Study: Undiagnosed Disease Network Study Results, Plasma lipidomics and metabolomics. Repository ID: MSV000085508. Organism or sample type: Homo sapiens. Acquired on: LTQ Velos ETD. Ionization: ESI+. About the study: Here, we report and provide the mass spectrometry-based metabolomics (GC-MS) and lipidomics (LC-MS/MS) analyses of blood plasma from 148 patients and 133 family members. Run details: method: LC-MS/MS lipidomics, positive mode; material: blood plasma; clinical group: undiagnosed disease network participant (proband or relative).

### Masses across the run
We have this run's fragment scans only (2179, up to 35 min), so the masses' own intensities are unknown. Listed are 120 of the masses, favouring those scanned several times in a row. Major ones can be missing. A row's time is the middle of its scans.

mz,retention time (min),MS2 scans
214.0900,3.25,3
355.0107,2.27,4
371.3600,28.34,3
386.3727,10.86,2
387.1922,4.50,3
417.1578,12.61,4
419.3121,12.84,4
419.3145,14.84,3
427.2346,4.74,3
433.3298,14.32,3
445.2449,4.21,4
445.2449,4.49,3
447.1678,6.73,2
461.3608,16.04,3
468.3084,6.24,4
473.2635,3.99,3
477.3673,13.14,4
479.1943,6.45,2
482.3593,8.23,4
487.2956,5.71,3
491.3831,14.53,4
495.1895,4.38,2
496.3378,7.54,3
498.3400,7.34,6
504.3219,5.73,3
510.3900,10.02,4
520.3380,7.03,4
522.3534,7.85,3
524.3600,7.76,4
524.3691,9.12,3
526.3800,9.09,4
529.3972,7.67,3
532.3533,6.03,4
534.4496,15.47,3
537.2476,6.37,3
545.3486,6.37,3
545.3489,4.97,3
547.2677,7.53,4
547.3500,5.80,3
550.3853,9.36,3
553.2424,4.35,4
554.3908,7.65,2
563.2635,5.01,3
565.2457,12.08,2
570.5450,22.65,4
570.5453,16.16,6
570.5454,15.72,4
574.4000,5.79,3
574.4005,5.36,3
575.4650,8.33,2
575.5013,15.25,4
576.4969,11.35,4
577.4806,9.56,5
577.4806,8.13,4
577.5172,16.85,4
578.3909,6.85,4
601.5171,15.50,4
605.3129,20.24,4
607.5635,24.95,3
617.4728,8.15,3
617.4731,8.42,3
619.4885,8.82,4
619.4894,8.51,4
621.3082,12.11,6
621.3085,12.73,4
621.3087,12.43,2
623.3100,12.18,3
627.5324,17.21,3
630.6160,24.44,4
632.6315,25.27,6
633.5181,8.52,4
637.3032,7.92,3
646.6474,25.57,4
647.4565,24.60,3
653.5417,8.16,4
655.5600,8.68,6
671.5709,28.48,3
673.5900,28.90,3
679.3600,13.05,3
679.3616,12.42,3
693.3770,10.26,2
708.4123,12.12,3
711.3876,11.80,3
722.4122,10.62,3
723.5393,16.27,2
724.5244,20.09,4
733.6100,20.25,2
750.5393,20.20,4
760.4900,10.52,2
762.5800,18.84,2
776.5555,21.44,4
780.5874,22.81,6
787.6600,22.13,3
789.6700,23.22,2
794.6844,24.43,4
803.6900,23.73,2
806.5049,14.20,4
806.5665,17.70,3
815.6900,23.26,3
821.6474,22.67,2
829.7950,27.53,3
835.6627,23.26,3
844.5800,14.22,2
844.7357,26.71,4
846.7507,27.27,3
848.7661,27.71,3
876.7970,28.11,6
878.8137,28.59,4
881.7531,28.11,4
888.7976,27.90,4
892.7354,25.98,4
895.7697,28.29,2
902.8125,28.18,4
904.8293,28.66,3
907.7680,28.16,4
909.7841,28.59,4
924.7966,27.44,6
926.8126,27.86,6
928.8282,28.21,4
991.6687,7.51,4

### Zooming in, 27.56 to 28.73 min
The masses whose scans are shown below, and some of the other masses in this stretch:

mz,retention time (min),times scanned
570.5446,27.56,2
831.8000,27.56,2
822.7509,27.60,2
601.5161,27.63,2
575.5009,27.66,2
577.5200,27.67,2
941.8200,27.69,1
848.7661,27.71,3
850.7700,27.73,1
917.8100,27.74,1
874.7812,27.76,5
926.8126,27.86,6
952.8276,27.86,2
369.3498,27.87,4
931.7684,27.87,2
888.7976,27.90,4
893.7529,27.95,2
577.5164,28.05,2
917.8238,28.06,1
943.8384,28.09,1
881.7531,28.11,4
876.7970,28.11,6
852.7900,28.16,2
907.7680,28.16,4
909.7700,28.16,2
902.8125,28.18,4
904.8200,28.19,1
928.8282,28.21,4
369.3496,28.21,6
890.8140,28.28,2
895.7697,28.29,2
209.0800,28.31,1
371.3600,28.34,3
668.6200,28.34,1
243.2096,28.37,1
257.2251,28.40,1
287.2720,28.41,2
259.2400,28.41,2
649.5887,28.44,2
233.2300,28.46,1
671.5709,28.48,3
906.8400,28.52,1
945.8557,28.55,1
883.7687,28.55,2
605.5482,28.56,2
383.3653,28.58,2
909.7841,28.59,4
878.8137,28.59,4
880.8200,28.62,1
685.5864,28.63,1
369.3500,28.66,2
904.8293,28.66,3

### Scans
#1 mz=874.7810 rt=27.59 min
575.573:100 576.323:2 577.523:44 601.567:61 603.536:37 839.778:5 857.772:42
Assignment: Ion C55H104NO6+, likely [M+NH4]+ of C55H100O6; structure open.

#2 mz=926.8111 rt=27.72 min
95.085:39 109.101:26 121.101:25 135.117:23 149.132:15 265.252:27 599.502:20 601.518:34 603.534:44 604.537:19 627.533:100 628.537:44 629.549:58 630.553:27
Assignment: [M+NH4]+ of TG 56:5, C59H104O6 (rule-based lipid annotation).
Peak formulas, by exact mass:
95.085: C7H11+
109.101: C8H13+
121.101: C9H13+
135.117: C10H15+
149.132: C11H17+
265.252: C18H33O+
599.502: C39H67O4+
601.518: C39H69O4+
603.534: C39H71O4+
627.533: C41H71O4+
629.549: C41H73O4+

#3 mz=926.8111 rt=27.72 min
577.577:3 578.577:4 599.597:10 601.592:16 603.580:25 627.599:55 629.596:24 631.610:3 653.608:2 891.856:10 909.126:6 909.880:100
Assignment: Composition C59H108NO6+; not identified further. This scan alone may not settle the call.

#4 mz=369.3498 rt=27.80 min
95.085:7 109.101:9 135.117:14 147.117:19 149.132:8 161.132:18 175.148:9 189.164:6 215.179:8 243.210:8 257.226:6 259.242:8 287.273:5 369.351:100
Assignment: Composition C27H45+; not identified further. Class: Steroids and steroid derivatives.
Peak formulas, by exact mass:
95.085: C7H11+
109.101: C8H13+
135.117: C10H15+
147.117: C11H15+
149.132: C11H17+
161.132: C12H17+
175.148: C13H19+ (loss of C14H26)
189.164: C14H21+ (loss of C13H24)
215.179: C16H23+ (loss of C11H22)
243.210: C18H27+ (loss of C9H18)
257.226: C19H29+ (loss of C8H16)
259.242: C19H31+ (loss of C8H14)
287.273: C21H35+ (loss of C6H10)
369.351: C27H45+ precursor

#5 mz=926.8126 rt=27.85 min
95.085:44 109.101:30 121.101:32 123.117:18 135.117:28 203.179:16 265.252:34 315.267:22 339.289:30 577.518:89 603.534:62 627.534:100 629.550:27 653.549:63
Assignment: Lipid: TG 56:5 (C59H104O6, [M+NH4]+).
Peak formulas, by exact mass:
95.085: C7H11+
109.101: C8H13+
121.101: C9H13+
123.117: C9H15+
135.117: C10H15+
203.179: C15H23+
265.252: C18H33O+
315.267: C22H35O+
339.289: C21H39O3+
577.518: C37H69O4+
603.534: C39H71O4+
627.534: C41H71O4+
629.550: C41H73O4+
653.549: C43H73O4+

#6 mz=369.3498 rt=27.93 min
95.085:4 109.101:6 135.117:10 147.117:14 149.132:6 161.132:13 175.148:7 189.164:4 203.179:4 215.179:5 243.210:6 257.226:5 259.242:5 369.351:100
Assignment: Composition C27H45+; not identified further. Class: Steroids and steroid derivatives.
Peak formulas, by exact mass:
95.085: C7H11+
109.101: C8H13+
135.117: C10H15+
147.117: C11H15+
149.132: C11H17+
161.132: C12H17+
175.148: C13H19+ (loss of C14H26)
189.164: C14H21+ (loss of C13H24)
203.179: C15H23+ (loss of C12H22)
215.179: C16H23+ (loss of C11H22)
243.210: C18H27+ (loss of C9H18)
257.226: C19H29+ (loss of C8H16)
259.242: C19H31+ (loss of C8H14)
369.351: C27H45+ precursor

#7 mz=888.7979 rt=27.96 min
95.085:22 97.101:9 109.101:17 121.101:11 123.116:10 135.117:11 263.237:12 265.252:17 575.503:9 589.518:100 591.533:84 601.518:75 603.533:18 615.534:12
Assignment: Lipid: TG 53:3 (C56H102O6, [M+NH4]+). Sum composition; the individual chains are not resolved.
Peak formulas, by exact mass:
95.085: C7H11+
97.101: C7H13+
109.101: C8H13+
121.101: C9H13+
123.116: C9H15+
135.117: C10H15+
263.237: C18H31O+
265.252: C18H33O+
575.503: C37H67O4+
589.518: C38H69O4+
591.533: C38H71O4+
601.518: C39H69O4+
603.533: C39H71O4+
615.534: C40H71O4+

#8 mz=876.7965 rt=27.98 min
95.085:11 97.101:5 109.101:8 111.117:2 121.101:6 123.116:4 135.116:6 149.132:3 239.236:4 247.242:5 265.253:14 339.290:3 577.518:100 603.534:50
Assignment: Lipid: TG 52:2 (C55H102O6, [M+NH4]+). Only the total of carbons and double bonds is known.
Peak formulas, by exact mass:
95.085: C7H11+
97.101: C7H13+
109.101: C8H13+
121.101: C9H13+
135.116: C10H15+
239.236: C16H31O+
247.242: C18H31+
265.253: C18H33O+
577.518: C37H69O4+
603.534: C39H71O4+

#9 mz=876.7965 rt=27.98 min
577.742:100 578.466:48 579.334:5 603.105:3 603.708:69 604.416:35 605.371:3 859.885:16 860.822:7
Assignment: Ion formula probably C55H106NO6+.

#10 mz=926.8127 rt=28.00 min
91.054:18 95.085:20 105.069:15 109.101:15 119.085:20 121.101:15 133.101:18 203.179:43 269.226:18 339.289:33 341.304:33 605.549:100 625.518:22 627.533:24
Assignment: Lipid: TG 56:5 (C59H104O6, [M+NH4]+).
Peak formulas, by exact mass:
91.054: C7H7+
95.085: C7H11+
105.069: C8H9+
109.101: C8H13+
119.085: C9H11+
121.101: C9H13+
133.101: C10H13+
203.179: C15H23+
269.226: C20H29+
339.289: C21H39O3+
341.304: C21H41O3+
605.549: C39H73O4+
625.518: C41H69O4+
627.533: C41H71O4+

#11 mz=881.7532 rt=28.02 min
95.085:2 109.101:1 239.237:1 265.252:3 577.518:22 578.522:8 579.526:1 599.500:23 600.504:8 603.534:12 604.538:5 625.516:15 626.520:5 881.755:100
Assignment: Elutes with scan 8, and the two masses fit one molecule, C55H102O6, as [M+NH4]+ there and [M+Na]+ here. The ion is then C55H102NaO6+.
Peak formulas, by exact mass:
95.085: C7H11+
109.101: C8H13+
239.237: C16H31O+
265.252: C18H33O+
577.518: C37H69O4+
603.534: C39H71O4+
625.516: C39H70NaO4+
881.755: C55H102NaO6+ precursor

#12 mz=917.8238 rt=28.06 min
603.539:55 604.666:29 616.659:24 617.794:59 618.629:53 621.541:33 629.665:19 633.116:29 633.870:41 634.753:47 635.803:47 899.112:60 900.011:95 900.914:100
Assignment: Ion formula probably C57H109N2O6+. This scan alone may not settle the call.

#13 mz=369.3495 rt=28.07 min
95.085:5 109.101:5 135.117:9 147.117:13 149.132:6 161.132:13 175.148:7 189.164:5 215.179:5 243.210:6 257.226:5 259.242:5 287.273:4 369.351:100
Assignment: Composition C27H45+; not identified further. Class: Steroids and steroid derivatives.
Peak formulas, by exact mass:
95.085: C7H11+
109.101: C8H13+
135.117: C10H15+
147.117: C11H15+
149.132: C11H17+
161.132: C12H17+
175.148: C13H19+ (loss of C14H26)
189.164: C14H21+ (loss of C13H24)
215.179: C16H23+ (loss of C11H22)
243.210: C18H27+ (loss of C9H18)
257.226: C19H29+ (loss of C8H16)
259.242: C19H31+ (loss of C8H14)
287.273: C21H35+ (loss of C6H10)
369.351: C27H45+ precursor

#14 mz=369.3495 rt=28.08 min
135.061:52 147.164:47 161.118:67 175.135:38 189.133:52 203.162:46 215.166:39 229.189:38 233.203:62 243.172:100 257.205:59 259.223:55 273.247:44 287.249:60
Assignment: Ion formula probably C27H45+. This scan alone may not settle the call. Some main peaks are unassigned, so the spectrum may be mixed.

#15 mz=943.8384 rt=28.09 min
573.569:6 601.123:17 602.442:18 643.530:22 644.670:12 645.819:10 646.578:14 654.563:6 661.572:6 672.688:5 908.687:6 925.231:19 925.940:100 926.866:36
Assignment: Ion formula probably C59H111N2O6+. This ion alone may not settle the call. Some main peaks are unassigned, so the spectrum may be mixed.

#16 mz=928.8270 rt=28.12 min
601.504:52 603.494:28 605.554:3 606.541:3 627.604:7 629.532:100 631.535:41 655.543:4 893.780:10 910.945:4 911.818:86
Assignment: Ion formula probably C59H110NO6+.

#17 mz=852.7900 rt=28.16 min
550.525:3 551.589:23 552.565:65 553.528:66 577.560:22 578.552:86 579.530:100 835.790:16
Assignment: Ion formula probably C53H104NO6+. The selected precursor is its M+2 isotope peak.

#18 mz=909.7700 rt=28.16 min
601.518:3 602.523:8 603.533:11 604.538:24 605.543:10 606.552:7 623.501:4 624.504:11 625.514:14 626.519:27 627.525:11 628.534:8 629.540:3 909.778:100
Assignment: Unassigned.

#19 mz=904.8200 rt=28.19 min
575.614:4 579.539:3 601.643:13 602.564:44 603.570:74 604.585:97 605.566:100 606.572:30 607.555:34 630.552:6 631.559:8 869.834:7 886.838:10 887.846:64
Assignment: Composition C57H108NO6+; not identified further. The selected precursor is its M+2 isotope peak.

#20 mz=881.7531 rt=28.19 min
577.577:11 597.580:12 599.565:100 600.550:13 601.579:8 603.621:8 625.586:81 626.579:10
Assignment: This mass peaks at the same time as that of scan 8, and the two masses fit one molecule, C55H102O6, as [M+NH4]+ there and [M+Na]+ here. The ion is then C55H102NaO6+.

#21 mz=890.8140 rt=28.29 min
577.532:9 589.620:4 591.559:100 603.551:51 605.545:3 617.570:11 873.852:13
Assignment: Ion formula probably C56H108NO6+. This scan alone may not settle the call.
Peak formulas, by exact mass:
617.570: C37H77O6+

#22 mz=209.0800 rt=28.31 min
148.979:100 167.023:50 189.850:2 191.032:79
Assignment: Likely calcium adduct ion: CaC5H17N2O4+. This scan alone may not settle the call.

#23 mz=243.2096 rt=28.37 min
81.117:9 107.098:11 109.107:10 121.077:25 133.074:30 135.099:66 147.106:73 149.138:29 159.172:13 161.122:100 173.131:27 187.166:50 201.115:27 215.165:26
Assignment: Composition C18H27+; not identified further. This scan alone may not settle the call. Some main peaks are unassigned, so the spectrum may be mixed.

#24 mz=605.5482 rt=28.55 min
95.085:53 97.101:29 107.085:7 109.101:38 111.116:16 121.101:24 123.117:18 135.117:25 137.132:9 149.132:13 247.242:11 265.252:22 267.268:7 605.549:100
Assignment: Composition C39H73O4+; not identified further. Class: Glycerolipids.
Peak formulas, by exact mass:
95.085: C7H11+
97.101: C7H13+
107.085: C8H11+
109.101: C8H13+
111.116: C8H15+
121.101: C9H13+
123.117: C9H15+
135.117: C10H15+
137.132: C10H17+
149.132: C11H17+
247.242: C18H31+
265.252: C18H33O+
267.268: C18H35O+
605.549: C39H73O4+ precursor

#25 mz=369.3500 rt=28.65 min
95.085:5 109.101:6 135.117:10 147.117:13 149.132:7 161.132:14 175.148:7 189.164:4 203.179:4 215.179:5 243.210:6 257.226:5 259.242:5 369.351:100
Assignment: Composition C27H45+; not identified further. Class: Steroids and steroid derivatives.
Peak formulas, by exact mass:
95.085: C7H11+
109.101: C8H13+
135.117: C10H15+
147.117: C11H15+
149.132: C11H17+
161.132: C12H17+
175.148: C13H19+ (loss of C14H26)
189.164: C14H21+ (loss of C13H24)
203.179: C15H23+ (loss of C12H22)
215.179: C16H23+ (loss of C11H22)
243.210: C18H27+ (loss of C9H18)
257.226: C19H29+ (loss of C8H16)
259.242: C19H31+ (loss of C8H14)
369.351: C27H45+ precursor

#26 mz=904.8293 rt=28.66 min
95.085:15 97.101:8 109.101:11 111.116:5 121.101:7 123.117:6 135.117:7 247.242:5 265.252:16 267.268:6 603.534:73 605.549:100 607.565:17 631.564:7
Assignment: triacylglycerol; TG 54:2; C57H106O6; [M+NH4]+. Sum composition; the individual chains are not resolved.
Peak formulas, by exact mass:
95.085: C7H11+
97.101: C7H13+
109.101: C8H13+
111.116: C8H15+
121.101: C9H13+
123.117: C9H15+
135.117: C10H15+
247.242: C18H31+
265.252: C18H33O+
267.268: C18H35O+
603.534: C39H71O4+
605.549: C39H73O4+
607.565: C39H75O4+
631.564: C41H75O4+

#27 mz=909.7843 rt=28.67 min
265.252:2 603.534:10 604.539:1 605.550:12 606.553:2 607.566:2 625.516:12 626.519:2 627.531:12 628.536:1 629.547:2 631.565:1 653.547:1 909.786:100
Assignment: Elutes with scan 26, and together they fit one molecule, C57H106O6, as [M+NH4]+ there and [M+Na]+ here. That would make the ion C57H106NaO6+.
Peak formulas, by exact mass:
265.252: C18H33O+
603.534: C39H71O4+
605.550: C39H73O4+
607.566: C39H75O4+
625.516: C39H70NaO4+
631.565: C41H75O4+
653.547: C41H74NaO4+
909.786: C57H106NaO6+ precursor

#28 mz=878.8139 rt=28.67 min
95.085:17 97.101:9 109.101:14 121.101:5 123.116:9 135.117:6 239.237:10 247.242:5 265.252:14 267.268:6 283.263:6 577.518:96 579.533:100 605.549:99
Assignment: Level 3: TG 52:1 | C55H104O6 | [M+NH4]+.
Peak formulas, by exact mass:
95.085: C7H11+
97.101: C7H13+
109.101: C8H13+
121.101: C9H13+
123.116: C9H15+
135.117: C10H15+
239.237: C16H31O+
247.242: C18H31+
265.252: C18H33O+
267.268: C18H35O+
283.263: C18H35O2+
577.518: C37H69O4+
579.533: C37H71O4+
605.549: C39H73O4+

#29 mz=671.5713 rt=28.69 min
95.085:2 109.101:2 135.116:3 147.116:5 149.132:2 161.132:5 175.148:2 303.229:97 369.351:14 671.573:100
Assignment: Tentative: CE 18:2 (C45H76O2, [M+Na]+). Class: cholesteryl ester.
Peak formulas, by exact mass:
161.132: C12H17+
303.229: C18H32NaO2+
369.351: C27H45+
671.573: C45H76NaO2+ precursor

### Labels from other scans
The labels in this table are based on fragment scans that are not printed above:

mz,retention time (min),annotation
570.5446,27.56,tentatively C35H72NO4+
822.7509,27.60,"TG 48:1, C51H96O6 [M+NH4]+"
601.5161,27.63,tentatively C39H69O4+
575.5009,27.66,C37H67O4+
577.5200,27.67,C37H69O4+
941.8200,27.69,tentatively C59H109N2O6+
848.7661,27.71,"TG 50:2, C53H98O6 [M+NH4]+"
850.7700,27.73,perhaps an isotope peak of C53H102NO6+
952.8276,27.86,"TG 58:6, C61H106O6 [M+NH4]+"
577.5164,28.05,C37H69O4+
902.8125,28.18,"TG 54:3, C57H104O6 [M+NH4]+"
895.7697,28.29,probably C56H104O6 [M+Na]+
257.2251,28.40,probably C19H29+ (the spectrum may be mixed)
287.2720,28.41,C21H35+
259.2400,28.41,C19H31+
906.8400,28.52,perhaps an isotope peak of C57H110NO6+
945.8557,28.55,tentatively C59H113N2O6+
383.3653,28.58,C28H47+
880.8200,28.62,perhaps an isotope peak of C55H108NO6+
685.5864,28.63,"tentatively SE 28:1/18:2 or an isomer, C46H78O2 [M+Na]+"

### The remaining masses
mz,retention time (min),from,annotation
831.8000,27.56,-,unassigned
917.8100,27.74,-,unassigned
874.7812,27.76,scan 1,probably C55H100O6 [M+NH4]+
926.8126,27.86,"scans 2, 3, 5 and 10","TG 56:5, C59H104O6 [M+NH4]+"
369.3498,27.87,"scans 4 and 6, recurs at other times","C27H45+ (perhaps background, or a peak's tail)"
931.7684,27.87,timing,probably [M+Na]+ of the molecule that gives 926.8126 (TG 56:5)
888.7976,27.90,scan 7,"TG 53:3, C56H102O6 [M+NH4]+"
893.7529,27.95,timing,probably [M+Na]+ of the molecule that gives 888.7976 (TG 53:3)
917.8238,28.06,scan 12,tentatively C57H109N2O6+
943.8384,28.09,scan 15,tentatively C59H111N2O6+ (the spectrum may be mixed)
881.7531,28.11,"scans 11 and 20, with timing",probably [M+Na]+ of the molecule that gives 876.7970 (TG 52:2)
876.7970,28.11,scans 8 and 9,"TG 52:2, C55H102O6 [M+NH4]+"
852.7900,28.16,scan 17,perhaps an isotope peak of C53H104NO6+
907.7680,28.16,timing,probably [M+Na]+ of the molecule that gives 902.8125 (TG 54:3)
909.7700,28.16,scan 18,unassigned
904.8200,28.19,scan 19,perhaps an isotope peak of C57H108NO6+
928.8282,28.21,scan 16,tentatively C59H110NO6+
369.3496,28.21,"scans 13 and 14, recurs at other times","C27H45+ (perhaps background, or a peak's tail)"
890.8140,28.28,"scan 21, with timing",probably [M+NH4]+ of the molecule that gives 895.7697 (C56H104O6)
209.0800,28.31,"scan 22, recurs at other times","probably a calcium adduct ion (perhaps background, or a peak's tail)"
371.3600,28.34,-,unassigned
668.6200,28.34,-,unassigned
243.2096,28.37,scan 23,probably C18H27+ (the spectrum may be mixed)
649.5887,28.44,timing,probably [M+H]+ of the molecule that gives 671.5709 (tentatively CE 18:2 or an isomer)
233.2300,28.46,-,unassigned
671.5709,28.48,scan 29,"tentatively CE 18:2 or an isomer, C45H76O2 [M+Na]+"
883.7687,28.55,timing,probably [M+Na]+ of the molecule that gives 878.8137 (TG 52:1)
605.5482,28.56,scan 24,C39H73O4+
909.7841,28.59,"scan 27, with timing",probably [M+Na]+ of the molecule that gives 904.8293 (TG 54:2)
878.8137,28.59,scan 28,"TG 52:1, C55H104O6 [M+NH4]+"
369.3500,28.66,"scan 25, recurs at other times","C27H45+ (perhaps background, or a peak's tail)"
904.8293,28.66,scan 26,"TG 54:2, C57H106O6 [M+NH4]+"

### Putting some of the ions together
- At 27.86 min, 2 masses probably come from one molecule, TG 56:5 (C59H104O6): 926.8126 [M+NH4]+ and 931.7684 [M+Na]+.
- At 27.90 min, 2 masses probably come from one molecule, TG 53:3 (C56H102O6): 888.7976 [M+NH4]+ and 893.7529 [M+Na]+.
- At 28.11 min, 2 masses probably come from one molecule, TG 52:2 (C55H102O6): 876.7970 [M+NH4]+ and 881.7531 [M+Na]+.
- At 28.18 min, 2 masses probably come from one molecule, TG 54:3 (C57H104O6): 902.8125 [M+NH4]+ and 907.7680 [M+Na]+.
- At 28.29 min, 2 masses probably come from one molecule, C56H104O6: 895.7697 [M+Na]+ and 890.8140 [M+NH4]+.
- At 28.48 min, 2 masses probably come from one molecule, tentatively CE 18:2 or an isomer (C45H76O2): 671.5709 [M+Na]+ and 649.5887 [M+H]+.
- At 28.59 min, 2 masses probably come from one molecule, TG 52:1 (C55H104O6): 878.8137 [M+NH4]+ and 883.7687 [M+Na]+.
- At 28.66 min, 2 masses probably come from one molecule, TG 54:2 (C57H106O6): 904.8293 [M+NH4]+ and 909.7841 [M+Na]+.